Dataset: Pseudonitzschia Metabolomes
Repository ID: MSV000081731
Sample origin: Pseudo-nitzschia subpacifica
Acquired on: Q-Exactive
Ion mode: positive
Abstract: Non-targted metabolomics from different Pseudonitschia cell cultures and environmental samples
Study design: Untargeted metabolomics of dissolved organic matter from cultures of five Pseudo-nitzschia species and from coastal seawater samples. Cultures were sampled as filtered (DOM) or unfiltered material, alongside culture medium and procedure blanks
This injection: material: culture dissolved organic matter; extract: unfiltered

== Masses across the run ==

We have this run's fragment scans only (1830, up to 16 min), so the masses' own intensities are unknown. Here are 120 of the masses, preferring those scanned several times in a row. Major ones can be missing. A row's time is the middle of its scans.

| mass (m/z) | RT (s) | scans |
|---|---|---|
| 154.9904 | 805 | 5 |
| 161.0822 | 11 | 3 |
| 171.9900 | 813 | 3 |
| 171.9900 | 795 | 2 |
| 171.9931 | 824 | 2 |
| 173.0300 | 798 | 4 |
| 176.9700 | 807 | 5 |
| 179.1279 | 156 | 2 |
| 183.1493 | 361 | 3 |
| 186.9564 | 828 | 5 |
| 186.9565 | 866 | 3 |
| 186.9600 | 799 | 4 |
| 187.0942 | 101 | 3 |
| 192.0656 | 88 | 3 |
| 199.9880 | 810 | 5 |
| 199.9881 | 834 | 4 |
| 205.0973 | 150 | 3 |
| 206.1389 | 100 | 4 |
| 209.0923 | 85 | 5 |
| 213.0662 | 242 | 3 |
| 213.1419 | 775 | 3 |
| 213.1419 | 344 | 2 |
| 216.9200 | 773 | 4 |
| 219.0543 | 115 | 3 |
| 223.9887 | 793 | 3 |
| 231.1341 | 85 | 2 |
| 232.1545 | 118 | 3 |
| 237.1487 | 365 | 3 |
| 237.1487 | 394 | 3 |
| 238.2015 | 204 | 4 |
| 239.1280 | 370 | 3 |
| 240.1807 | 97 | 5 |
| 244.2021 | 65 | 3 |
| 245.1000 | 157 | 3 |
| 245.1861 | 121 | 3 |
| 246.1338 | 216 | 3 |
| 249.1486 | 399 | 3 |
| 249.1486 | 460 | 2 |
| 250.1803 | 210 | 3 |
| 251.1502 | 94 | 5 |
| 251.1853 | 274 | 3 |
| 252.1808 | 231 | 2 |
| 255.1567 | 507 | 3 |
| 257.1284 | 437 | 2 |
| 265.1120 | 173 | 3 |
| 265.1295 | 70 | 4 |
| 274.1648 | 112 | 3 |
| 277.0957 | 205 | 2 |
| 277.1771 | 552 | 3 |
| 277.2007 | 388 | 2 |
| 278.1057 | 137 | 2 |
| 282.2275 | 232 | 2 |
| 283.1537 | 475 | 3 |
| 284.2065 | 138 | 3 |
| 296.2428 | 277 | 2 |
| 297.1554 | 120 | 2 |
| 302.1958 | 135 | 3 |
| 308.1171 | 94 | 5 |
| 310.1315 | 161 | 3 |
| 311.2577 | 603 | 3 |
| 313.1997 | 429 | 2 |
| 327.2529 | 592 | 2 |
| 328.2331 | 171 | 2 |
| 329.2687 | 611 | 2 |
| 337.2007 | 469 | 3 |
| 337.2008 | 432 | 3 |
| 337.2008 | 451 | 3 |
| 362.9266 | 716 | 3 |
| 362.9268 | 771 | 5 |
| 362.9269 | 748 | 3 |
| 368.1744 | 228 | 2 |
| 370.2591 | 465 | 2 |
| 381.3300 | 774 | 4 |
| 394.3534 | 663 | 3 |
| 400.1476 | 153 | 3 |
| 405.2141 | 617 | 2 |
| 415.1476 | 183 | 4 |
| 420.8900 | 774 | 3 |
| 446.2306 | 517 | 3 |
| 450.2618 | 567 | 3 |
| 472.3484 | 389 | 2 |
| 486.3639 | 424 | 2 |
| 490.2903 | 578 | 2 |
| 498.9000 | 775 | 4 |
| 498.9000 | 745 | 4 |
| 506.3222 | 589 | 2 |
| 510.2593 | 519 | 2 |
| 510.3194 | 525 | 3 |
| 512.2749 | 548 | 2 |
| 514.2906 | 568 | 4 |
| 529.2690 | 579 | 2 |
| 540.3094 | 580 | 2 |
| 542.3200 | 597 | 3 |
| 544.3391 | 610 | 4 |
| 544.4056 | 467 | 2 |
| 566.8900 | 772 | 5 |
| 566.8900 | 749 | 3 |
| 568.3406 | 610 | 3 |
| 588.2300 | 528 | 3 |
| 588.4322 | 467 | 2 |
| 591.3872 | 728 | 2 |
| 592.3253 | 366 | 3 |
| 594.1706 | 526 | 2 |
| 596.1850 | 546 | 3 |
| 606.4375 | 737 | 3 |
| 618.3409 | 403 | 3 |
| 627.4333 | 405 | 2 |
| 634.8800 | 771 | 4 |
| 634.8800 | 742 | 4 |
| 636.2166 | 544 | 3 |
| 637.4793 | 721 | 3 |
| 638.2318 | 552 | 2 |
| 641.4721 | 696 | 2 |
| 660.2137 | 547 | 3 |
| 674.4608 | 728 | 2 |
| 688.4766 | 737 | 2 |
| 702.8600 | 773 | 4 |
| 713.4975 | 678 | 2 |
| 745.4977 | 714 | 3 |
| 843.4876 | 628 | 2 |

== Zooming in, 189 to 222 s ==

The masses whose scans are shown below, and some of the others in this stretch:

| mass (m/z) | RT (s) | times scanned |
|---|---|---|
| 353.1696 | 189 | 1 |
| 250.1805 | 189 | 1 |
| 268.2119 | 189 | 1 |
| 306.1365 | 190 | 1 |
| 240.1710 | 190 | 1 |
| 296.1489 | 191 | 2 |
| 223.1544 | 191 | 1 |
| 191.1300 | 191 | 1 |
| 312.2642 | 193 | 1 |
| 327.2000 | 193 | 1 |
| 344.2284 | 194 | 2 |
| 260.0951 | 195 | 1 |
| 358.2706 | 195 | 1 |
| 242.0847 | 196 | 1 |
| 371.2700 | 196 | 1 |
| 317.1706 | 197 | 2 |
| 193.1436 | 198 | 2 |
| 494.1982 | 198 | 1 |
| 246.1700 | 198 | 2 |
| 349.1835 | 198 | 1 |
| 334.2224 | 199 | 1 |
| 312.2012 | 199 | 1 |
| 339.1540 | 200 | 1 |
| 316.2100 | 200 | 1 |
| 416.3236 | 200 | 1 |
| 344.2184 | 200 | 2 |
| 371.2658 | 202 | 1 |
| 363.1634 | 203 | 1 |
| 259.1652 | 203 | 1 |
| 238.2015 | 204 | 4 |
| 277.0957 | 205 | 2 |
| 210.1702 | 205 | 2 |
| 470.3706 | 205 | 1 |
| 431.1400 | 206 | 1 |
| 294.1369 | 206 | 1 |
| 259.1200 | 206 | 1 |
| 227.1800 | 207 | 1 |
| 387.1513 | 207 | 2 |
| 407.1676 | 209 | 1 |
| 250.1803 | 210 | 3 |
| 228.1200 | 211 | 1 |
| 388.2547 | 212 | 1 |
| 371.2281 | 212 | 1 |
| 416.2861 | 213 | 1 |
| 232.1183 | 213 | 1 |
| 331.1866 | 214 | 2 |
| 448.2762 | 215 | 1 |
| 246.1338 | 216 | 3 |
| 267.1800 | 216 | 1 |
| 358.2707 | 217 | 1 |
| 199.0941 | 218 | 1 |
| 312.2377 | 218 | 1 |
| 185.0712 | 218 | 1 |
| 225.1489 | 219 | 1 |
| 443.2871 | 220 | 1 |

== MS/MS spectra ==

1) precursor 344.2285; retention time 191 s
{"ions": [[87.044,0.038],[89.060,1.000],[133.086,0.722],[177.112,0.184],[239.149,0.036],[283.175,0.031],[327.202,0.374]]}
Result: heptaethylene glycol, OCCOCCOCCOCCOCCOCCOCCO; C14H30O8, [M+NH4]+. No standard was run. Class: Organooxygen compounds.
Candidates for C14H30O8 [M+NH4]+, with the chance of each: 0.96 heptaethylene glycol, OCCOCCOCCOCCOCCOCCOCCO; 0.04 something else
Peak assignments: m/z 89.060 C4H9O2+ (*CCOCCO); m/z 133.086 C6H13O3+ (*CCOCCOCCO); m/z 177.112 C8H17O4+ (*CCOCCOCCOCCO); m/z 327.202 C14H31O8+ (NH3 lost)

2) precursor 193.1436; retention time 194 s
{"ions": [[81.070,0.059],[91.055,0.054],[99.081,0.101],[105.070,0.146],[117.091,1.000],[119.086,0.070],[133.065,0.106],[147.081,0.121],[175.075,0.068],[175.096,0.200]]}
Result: C9H21O4+; most likely C9H20O4 as [M+H]+. No structure assigned. Class: Organooxygen compounds.
Peak assignments: m/z 81.070 C6H9+; m/z 91.055 C7H7+; m/z 99.081 C6H11O+; m/z 105.070 C8H9+; m/z 117.091 C6H13O2+ (C3H8O2 lost)

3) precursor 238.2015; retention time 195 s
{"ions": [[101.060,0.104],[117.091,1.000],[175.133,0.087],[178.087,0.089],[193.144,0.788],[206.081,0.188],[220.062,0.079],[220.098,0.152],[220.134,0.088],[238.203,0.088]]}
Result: Best ion formula, uncertain: C11H28NO4+. Class: Organooxygen compounds.
Candidates for C11H24O4 [M+NH4]+, with the chance of each: 0.12 1-[1-(1-ethoxypropan-2-yloxy)propan-2-yloxy]propan-2-ol, CCOCC(C)OCC(C)OCC(C)O; 0.05 3-[3-(3-ethoxypropoxy)propoxy]propan-1-ol, CCOCCCOCCCOCCCO; 0.83 something else
Peak assignments: m/z 101.060 C5H9O2+; m/z 117.091 C6H13O2+; m/z 175.133 C9H19O3+; m/z 193.144 C9H21O4+ (C2H7N lost); m/z 238.203 C11H28NO4+ (precursor)

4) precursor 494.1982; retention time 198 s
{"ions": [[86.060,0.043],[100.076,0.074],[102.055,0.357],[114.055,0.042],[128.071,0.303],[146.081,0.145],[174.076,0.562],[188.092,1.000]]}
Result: Best ion formula, uncertain: C19H32N3O12+.
Peak assignments: m/z 86.060 C4H8NO+; m/z 100.076 C5H10NO+; m/z 102.055 C4H8NO2+; m/z 114.055 C5H8NO2+; m/z 128.071 C6H10NO2+; m/z 146.081 C6H12NO3+; m/z 174.076 C7H12NO4+; m/z 188.092 C8H14NO4+

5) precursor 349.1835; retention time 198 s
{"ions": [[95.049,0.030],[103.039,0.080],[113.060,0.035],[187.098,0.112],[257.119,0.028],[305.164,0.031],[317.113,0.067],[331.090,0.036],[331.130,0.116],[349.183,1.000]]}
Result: Appears at about the same time as scan 1, and together they fit one molecule, C14H30O8, as [M+NH4]+ there and [M+Na]+ here. That would make the ion C14H30NaO8+.
Peak assignments: m/z 95.049 C6H7O+; m/z 103.039 C4H7O3+; m/z 113.060 C6H9O2+; m/z 187.098 C9H15O4+; m/z 349.183 C14H30NaO8+ (precursor)

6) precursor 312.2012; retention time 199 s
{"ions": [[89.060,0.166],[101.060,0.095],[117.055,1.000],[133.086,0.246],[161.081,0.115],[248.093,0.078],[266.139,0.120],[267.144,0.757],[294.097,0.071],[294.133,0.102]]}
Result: C13H30NO7+; most likely C13H26O7 as [M+NH4]+. No structure assigned.
Peak assignments: m/z 89.060 C4H9O2+; m/z 101.060 C5H9O2+; m/z 117.055 C5H9O3+; m/z 133.086 C6H13O3+ (C7H17NO4 lost); m/z 161.081 C7H13O4+; m/z 267.144 C11H23O7+ (C2H7N lost)

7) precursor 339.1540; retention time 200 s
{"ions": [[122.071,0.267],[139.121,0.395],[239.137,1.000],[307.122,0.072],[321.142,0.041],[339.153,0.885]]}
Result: [M+Na]+ of C14H24N2O6, probably O=C(O)CCC(=O)NCCCCCCNC(=O)CCC(=O)O.
Candidates for C14H24N2O6 [M+Na]+, with the chance of each: 0.71 O=C(O)CCC(=O)NCCCCCCNC(=O)CCC(=O)O; 0.29 something else
Peak assignments: m/z 139.121 C6H16N2Na+; m/z 239.137 C10H20N2NaO3+ (C4H4O3 lost); m/z 321.142 C14H22N2NaO5+ (H2O lost); m/z 339.153 C14H24N2NaO6+ (precursor)

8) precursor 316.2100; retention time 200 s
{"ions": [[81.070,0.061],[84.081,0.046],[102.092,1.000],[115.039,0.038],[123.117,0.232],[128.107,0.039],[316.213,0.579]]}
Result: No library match. Formula candidates: C14H31NNaO5+ 0.12. Fragments with one fitting formula: 123.117 C9H15+, 102.092 C5H12NO+, 81.070 C6H9+.

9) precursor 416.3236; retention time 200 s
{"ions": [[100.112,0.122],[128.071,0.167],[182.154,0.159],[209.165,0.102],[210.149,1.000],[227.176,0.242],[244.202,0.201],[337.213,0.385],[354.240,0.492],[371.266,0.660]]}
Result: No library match. No confident formula. Precursor loses C2H7N to 371.266. Fragments with one fitting formula: 128.071 C6H10NO2+, 100.112 C6H14N+.

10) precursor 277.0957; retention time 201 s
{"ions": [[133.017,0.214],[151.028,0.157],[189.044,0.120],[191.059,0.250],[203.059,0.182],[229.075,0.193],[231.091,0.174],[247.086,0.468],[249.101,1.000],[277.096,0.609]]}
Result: Probably not a sample metabolite as such: calcium adduct ion, CaC10H21O6+.

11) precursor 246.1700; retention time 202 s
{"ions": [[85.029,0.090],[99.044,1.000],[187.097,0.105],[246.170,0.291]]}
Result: Ion formula C12H24NO4+; adduct and structure open. Class: Fatty Acyls.
Peak assignments: m/z 85.029 C4H5O2+ (C8H19NO2 lost); m/z 99.044 C5H7O2+ (C7H17NO2 lost); m/z 187.097 C9H15O4+ (C3H9N lost); m/z 246.170 C12H24NO4+ (precursor)

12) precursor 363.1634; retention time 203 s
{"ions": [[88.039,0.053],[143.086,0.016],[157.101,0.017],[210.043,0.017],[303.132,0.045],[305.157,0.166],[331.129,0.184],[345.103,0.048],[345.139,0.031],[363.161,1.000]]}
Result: Probably not a sample metabolite as such: calcium adduct ion, CaC14H31N2O4S+.

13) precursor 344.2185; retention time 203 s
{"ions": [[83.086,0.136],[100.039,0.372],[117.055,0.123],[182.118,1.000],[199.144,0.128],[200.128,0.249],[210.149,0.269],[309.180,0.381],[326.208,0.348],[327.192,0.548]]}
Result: C16H30N3O5+; most likely C16H29N3O5 as [M+H]+. No structure assigned.
Peak assignments: m/z 83.086 C6H11+; m/z 100.039 C4H6NO2+; m/z 117.055 C5H9O3+; m/z 182.118 C10H16NO2+ (C6H14N2O3 lost); m/z 199.144 C10H19N2O2+ (C6H11NO3 lost); m/z 200.128 C10H18NO3+ (C6H12N2O2 lost); m/z 210.149 C12H20NO2+ (C4H10N2O3 lost); m/z 309.180 C16H25N2O4+ (H2O + NH3 lost); m/z 326.208 C16H28N3O4+ (H2O lost); m/z 327.192 C16H27N2O5+ (NH3 lost)

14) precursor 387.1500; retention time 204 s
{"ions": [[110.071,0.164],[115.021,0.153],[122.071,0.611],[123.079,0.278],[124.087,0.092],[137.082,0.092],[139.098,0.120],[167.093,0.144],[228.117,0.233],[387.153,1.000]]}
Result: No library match. No confident formula. Fragments with one fitting formula: 167.093 C7H11N4O+, 139.098 C6H11N4+, 137.082 C6H9N4+, 124.087 C6H10N3+, 122.071 C6H8N3+, 110.071 C5H8N3+.

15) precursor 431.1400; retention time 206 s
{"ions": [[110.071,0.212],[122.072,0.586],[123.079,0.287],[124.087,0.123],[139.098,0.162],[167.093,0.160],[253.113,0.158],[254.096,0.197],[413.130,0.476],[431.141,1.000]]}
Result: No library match. No confident formula. Precursor loses H2O to 413.130. Fragments with one fitting formula: 167.093 C7H11N4O+, 139.098 C6H11N4+, 124.087 C6H10N3+, 122.072 C6H8N3+, 110.071 C5H8N3+.

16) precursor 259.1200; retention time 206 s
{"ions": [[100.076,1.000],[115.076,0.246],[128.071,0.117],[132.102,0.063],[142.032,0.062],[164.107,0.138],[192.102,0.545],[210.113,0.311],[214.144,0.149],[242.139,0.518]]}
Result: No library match. No confident formula. Fragments with one fitting formula: 164.107 C10H14NO+, 132.102 C6H14NO2+, 128.071 C6H10NO2+, 115.076 C6H11O2+, 100.076 C5H10NO+.

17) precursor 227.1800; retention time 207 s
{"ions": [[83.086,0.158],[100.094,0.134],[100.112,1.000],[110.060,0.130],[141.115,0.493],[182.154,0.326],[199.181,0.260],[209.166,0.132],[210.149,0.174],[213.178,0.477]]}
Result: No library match. No confident formula. Fragments with one fitting formula: 83.086 C6H11+.

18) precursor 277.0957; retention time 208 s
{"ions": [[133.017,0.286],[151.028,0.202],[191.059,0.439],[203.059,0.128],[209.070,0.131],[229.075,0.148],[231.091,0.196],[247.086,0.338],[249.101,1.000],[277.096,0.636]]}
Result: Probably not a sample metabolite as such: calcium adduct ion, CaC10H21O6+.

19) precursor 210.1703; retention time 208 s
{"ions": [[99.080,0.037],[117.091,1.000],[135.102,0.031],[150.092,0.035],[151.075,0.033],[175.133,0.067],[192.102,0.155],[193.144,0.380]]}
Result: C9H24NO4+; most likely C9H20O4 as [M+NH4]+. No structure assigned. Class: Organooxygen compounds.
Candidates for C9H20O4 [M+NH4]+, with the chance of each: 0.12 1-[2-(2-hydroxypropoxy)propoxy]propan-2-ol, CC(O)COCC(C)OCC(C)O; 0.08 3-[3-(3-hydroxypropoxy)propoxy]propan-1-ol, OCCCOCCCOCCCO; 0.80 something else
Peak assignments: m/z 117.091 C6H13O2+; m/z 175.133 C9H19O3+ (H2O + NH3 lost); m/z 193.144 C9H21O4+ (NH3 lost)

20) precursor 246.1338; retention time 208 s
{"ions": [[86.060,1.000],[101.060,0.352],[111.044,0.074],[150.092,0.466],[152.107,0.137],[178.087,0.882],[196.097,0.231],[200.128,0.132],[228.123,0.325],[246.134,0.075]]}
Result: C11H20NO5+; most likely C11H19NO5 as [M+H]+. No structure assigned. Class: Carboxylic acids and derivatives.
Candidates for C11H19NO5 [M+H]+, with the chance of each: 0.17 6-[(4-methoxy-4-oxobutyl)amino]-6-oxohexanoic acid, COC(=O)CCCNC(=O)CCCCC(=O)O; 0.83 something else
Peak assignments: m/z 86.060 C4H8NO+ (C7H12O4 lost); m/z 101.060 C5H9O2+ (C6H11NO3 lost); m/z 111.044 C6H7O2+ (C5H13NO3 lost); m/z 150.092 C9H12NO+; m/z 152.107 C9H14NO+ (C2H6O4 lost); m/z 178.087 C10H12NO2+; m/z 196.097 C10H14NO3+; m/z 200.128 C10H18NO3+ (CH2O2 lost); m/z 228.123 C11H18NO4+ (H2O lost); m/z 246.134 C11H20NO5+ (precursor)

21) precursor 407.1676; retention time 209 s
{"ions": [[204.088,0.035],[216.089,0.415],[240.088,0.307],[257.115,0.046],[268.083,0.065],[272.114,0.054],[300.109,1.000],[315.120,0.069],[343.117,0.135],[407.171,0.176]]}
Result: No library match. No confident formula.

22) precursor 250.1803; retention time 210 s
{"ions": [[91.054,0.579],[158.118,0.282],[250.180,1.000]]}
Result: C15H24NO2+; most likely C15H24NO2 as [M]+. No structure assigned.
Candidates, with the chance of each: 0.21 C[N+](C)(CCCCCC(=O)O)Cc1ccccc1 as [M]+ (in silico); 0.03 8-(benzylamino)octanoic acid, O=C(O)CCCCCCCNCc1ccccc1 as [M+H]+; 0.76 something else
Peak assignments: m/z 91.054 C7H7+ (C8H17NO2 lost); m/z 158.118 C8H16NO2+ (C7H8 lost); m/z 250.180 C15H24NO2+ (precursor)

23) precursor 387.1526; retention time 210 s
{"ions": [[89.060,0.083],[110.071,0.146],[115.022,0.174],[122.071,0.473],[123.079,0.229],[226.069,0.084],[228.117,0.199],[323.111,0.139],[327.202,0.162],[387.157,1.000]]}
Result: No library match. No confident formula. Fragments with one fitting formula: 122.071 C6H8N3+, 110.071 C5H8N3+, 89.060 C4H9O2+.

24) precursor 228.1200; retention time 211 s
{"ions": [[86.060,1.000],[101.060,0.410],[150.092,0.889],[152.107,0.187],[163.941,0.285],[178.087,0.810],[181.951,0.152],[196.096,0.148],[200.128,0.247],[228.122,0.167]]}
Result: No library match. No confident formula. Fragments with one fitting formula: 101.060 C5H9O2+, 86.060 C4H8NO+.

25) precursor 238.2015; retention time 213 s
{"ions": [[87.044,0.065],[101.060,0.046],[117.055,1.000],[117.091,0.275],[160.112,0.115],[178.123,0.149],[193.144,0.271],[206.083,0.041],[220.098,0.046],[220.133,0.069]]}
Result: C11H28NO4+; most likely C11H24O4 as [M+NH4]+. No structure assigned. A better scan would help confirm this.
Peak assignments: m/z 87.044 C4H7O2+; m/z 101.060 C5H9O2+; m/z 117.055 C5H9O3+; m/z 117.091 C6H13O2+; m/z 193.144 C9H21O4+ (C2H7N lost)

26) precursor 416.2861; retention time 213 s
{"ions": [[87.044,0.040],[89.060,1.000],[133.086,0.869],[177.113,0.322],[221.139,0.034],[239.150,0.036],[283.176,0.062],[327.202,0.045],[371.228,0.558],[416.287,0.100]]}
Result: C18H42NO9+; most likely C18H38O9 as [M+NH4]+. No structure assigned. Class: Organooxygen compounds.
Candidates for C18H38O9 [M+NH4]+, with the chance of each: 0.41 3,6,9,12,15,18,21,24-octaoxahexacosan-1-ol, CCOCCOCCOCCOCCOCCOCCOCCOCCO; 0.59 something else
Peak assignments: m/z 89.060 C4H9O2+; m/z 133.086 C6H13O3+; m/z 177.113 C8H17O4+; m/z 283.176 C12H27O7+ (C6H15NO2 lost); m/z 327.202 C14H31O8+ (C4H11NO lost); m/z 371.228 C16H35O9+ (C2H7N lost); m/z 416.287 C18H42NO9+ (precursor)

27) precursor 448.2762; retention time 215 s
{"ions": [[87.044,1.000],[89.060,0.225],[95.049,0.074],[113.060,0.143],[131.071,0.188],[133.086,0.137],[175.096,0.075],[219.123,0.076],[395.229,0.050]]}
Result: Best ion formula, uncertain: C18H42NO11+.
Peak assignments: m/z 87.044 C4H7O2+; m/z 89.060 C4H9O2+; m/z 95.049 C6H7O+; m/z 113.060 C6H9O2+; m/z 131.071 C6H11O3+; m/z 133.086 C6H13O3+; m/z 175.096 C8H15O4+; m/z 219.123 C10H19O5+; m/z 395.229 C18H35O9+ (2 H2O + NH3 lost)

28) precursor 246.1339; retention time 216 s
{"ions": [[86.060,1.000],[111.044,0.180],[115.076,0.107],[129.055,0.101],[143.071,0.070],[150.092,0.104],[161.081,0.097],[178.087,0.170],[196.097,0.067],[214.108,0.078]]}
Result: C11H20NO5+; most likely C11H19NO5 as [M+H]+. No structure assigned. Class: Carboxylic acids and derivatives.
Candidates for C11H19NO5 [M+H]+, with the chance of each: 0.20 O=C(O)CCCCCC(=O)NCCCC(=O)O (in silico); 0.80 something else
Peak assignments: m/z 86.060 C4H8NO+ (C7H12O4 lost); m/z 111.044 C6H7O2+ (C5H13NO3 lost); m/z 115.076 C6H11O2+ (C5H9NO3 lost); m/z 129.055 C6H9O3+ (C5H11NO2 lost); m/z 143.071 C7H11O3+ (C4H9NO2 lost); m/z 150.092 C9H12NO+; m/z 161.081 C7H13O4+ (C4H7NO lost); m/z 178.087 C10H12NO2+; m/z 196.097 C10H14NO3+; m/z 214.108 C10H16NO4+ (CH4O lost)

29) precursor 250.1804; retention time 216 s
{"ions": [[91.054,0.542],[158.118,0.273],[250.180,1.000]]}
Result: C15H24NO2+; most likely C15H24NO2 as [M]+. No structure assigned.
Candidates, with the chance of each: 0.21 C[N+](C)(CCCCCC(=O)O)Cc1ccccc1 as [M]+ (in silico); 0.03 8-(benzylamino)octanoic acid, O=C(O)CCCCCCCNCc1ccccc1 as [M+H]+; 0.76 something else
Peak assignments: m/z 91.054 C7H7+ (C8H17NO2 lost); m/z 158.118 C8H16NO2+ (C7H8 lost); m/z 250.180 C15H24NO2+ (precursor)

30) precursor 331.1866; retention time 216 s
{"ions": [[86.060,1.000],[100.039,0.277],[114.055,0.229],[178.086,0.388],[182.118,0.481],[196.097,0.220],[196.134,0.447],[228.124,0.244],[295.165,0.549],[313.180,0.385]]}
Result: C15H27N2O6+; most likely C15H26N2O6 as [M+H]+. No structure assigned. Class: Carboxylic acids and derivatives.
Candidates for C15H26N2O6 [M+H]+, with the chance of each: 0.09 O=C(O)CCCC(=O)NCCCCCCNC(=O)CCC(=O)O (in silico); 0.05 O=C(O)CCCC(=O)NCCCCCNC(=O)CCCC(=O)O; 0.86 something else
Peak assignments: m/z 86.060 C4H8NO+; m/z 100.039 C4H6NO2+; m/z 114.055 C5H8NO2+; m/z 178.086 C10H12NO2+; m/z 182.118 C10H16NO2+ (C5H11NO4 lost); m/z 196.097 C10H14NO3+ (C5H13NO3 lost); m/z 196.134 C11H18NO2+ (C4H9NO4 lost); m/z 228.124 C11H18NO4+ (C4H9NO2 lost); m/z 295.165 C15H23N2O4+ (2 H2O lost)

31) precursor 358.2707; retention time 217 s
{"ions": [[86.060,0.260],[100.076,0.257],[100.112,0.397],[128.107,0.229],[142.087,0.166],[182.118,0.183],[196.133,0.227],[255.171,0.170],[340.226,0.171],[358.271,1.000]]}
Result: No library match. Formula candidates: C18H36N3O4+ 0.84. The first would be C18H35N3O4 as [M+H]+. Assuming C18H36N3O4+: assigned product ions: 255.171 C13H23N2O3+, 196.133 C11H18NO2+, 182.118 C10H16NO2+, 142.087 C7H12NO2+, 128.107 C7H14NO+, 100.112 C6H14N+, 100.076 C5H10NO+, 86.060 C4H8NO+.

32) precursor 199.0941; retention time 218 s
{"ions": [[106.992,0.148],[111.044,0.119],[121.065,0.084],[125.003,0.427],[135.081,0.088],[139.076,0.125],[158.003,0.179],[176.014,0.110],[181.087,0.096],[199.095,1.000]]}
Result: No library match. No confident formula.

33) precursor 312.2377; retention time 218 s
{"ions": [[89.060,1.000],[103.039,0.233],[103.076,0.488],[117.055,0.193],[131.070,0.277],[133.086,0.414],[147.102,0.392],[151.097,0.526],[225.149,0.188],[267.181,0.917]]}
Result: C14H34NO6+; most likely C14H30O6 as [M+NH4]+. No structure assigned.
Peak assignments: m/z 89.060 C4H9O2+; m/z 103.039 C4H7O3+; m/z 103.076 C5H11O2+; m/z 117.055 C5H9O3+; m/z 131.070 C6H11O3+; m/z 133.086 C6H13O3+; m/z 147.102 C7H15O3+; m/z 151.097 C6H15O4+ (C8H19NO2 lost); m/z 267.181 C12H27O6+ (C2H7N lost)

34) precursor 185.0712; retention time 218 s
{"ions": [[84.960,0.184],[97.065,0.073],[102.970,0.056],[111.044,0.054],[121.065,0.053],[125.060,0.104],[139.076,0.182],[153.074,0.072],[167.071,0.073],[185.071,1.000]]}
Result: Best ion formula, uncertain: C11H9N2O+. Possibly formed in the source.

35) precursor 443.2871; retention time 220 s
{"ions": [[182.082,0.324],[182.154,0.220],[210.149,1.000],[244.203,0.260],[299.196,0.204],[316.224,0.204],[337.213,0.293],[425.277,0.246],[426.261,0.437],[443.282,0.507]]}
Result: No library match. Formula candidates: C21H39N4O6+ 0.76; C24H40N2NaO4+ 0.24. The first would be C21H38N4O6 as [M+H]+. Assuming C21H39N4O6+: fragments: 426.261 C21H36N3O6+, 425.277 C21H37N4O5+, 337.213 C18H29N2O4+, 316.224 C15H30N3O4+, 299.196 C15H27N2O4+, 244.203 C12H26N3O2+, 210.149 C12H20NO2+, 182.154 C11H20NO+, 182.082 C9H12NO3+. Precursor loses NH3 to 426.261, H2O to 425.277.

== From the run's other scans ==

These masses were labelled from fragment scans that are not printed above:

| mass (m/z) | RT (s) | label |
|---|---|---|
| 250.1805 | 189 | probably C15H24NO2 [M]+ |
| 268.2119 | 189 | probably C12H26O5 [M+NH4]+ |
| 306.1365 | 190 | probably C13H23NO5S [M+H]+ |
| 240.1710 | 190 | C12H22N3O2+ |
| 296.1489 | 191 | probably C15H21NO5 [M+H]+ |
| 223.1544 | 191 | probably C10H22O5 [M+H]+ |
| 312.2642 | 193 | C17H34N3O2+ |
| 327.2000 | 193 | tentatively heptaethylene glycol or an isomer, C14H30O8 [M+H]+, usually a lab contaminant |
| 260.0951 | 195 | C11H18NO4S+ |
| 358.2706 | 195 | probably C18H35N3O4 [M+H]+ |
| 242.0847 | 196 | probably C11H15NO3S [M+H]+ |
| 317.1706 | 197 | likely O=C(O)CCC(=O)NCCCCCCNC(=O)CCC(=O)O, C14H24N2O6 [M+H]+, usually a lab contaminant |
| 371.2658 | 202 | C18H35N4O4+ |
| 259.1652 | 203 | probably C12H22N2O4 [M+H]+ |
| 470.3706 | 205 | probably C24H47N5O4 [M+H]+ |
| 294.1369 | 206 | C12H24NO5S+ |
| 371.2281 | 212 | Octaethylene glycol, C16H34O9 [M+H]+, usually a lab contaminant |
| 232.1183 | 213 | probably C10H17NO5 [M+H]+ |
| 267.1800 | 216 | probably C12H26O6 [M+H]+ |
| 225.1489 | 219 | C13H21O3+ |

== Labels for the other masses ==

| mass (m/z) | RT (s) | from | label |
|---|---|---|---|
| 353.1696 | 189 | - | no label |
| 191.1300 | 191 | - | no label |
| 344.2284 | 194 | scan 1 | heptaethylene glycol, C14H30O8 [M+NH4]+, usually a lab contaminant |
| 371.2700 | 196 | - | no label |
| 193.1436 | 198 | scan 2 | probably C9H20O4 [M+H]+ |
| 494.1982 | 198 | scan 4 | tentatively C19H32N3O12+ |
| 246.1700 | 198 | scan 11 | C12H24NO4+ |
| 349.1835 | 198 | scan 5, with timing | probably [M+Na]+ of the molecule that gives 344.2284 (heptaethylene glycol), usually a lab contaminant |
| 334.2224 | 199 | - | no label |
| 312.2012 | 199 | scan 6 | probably C13H26O7 [M+NH4]+ |
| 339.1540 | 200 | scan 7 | likely O=C(O)CCC(=O)NCCCCCCNC(=O)CCC(=O)O, C14H24N2O6 [M+Na]+, usually a lab contaminant |
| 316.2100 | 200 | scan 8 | no label |
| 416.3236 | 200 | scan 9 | no label |
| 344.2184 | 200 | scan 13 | probably C16H29N3O5 [M+H]+ |
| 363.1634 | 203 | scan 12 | probably a calcium adduct ion |
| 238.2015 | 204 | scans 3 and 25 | probably C11H24O4 [M+NH4]+ |
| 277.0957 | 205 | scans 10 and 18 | probably a calcium adduct ion |
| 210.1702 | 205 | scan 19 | probably C9H20O4 [M+NH4]+ |
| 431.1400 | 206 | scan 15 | no label |
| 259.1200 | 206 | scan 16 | no label |
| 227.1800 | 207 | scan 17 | no label |
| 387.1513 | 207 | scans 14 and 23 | no label |
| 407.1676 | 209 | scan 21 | no label |
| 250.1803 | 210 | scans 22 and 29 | probably C15H24NO2 [M]+ |
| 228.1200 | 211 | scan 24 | no label |
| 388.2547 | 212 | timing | probably [M+NH4]+ of the molecule that gives 371.2281 (Octaethylene glycol), usually a lab contaminant |
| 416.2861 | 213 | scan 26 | probably C18H38O9 [M+NH4]+ |
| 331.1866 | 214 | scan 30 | probably C15H26N2O6 [M+H]+ |
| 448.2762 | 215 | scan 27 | tentatively C18H42NO11+ |
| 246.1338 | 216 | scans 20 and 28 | probably C11H19NO5 [M+H]+ |
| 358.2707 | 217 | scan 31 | no label |
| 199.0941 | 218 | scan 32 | no label |
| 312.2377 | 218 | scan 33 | probably C14H30O6 [M+NH4]+ |
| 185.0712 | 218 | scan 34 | tentatively C11H9N2O+ |
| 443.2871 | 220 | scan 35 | no label |

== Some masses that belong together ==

- At 194 s, 2 masses probably come from one molecule, heptaethylene glycol (C14H30O8), usually a lab contaminant: 344.2284 [M+NH4]+ and 349.1835 [M+Na]+.
- At 212 s, 2 masses probably come from one molecule, Octaethylene glycol (C16H34O9), usually a lab contaminant: 371.2281 [M+H]+ and 388.2547 [M+NH4]+.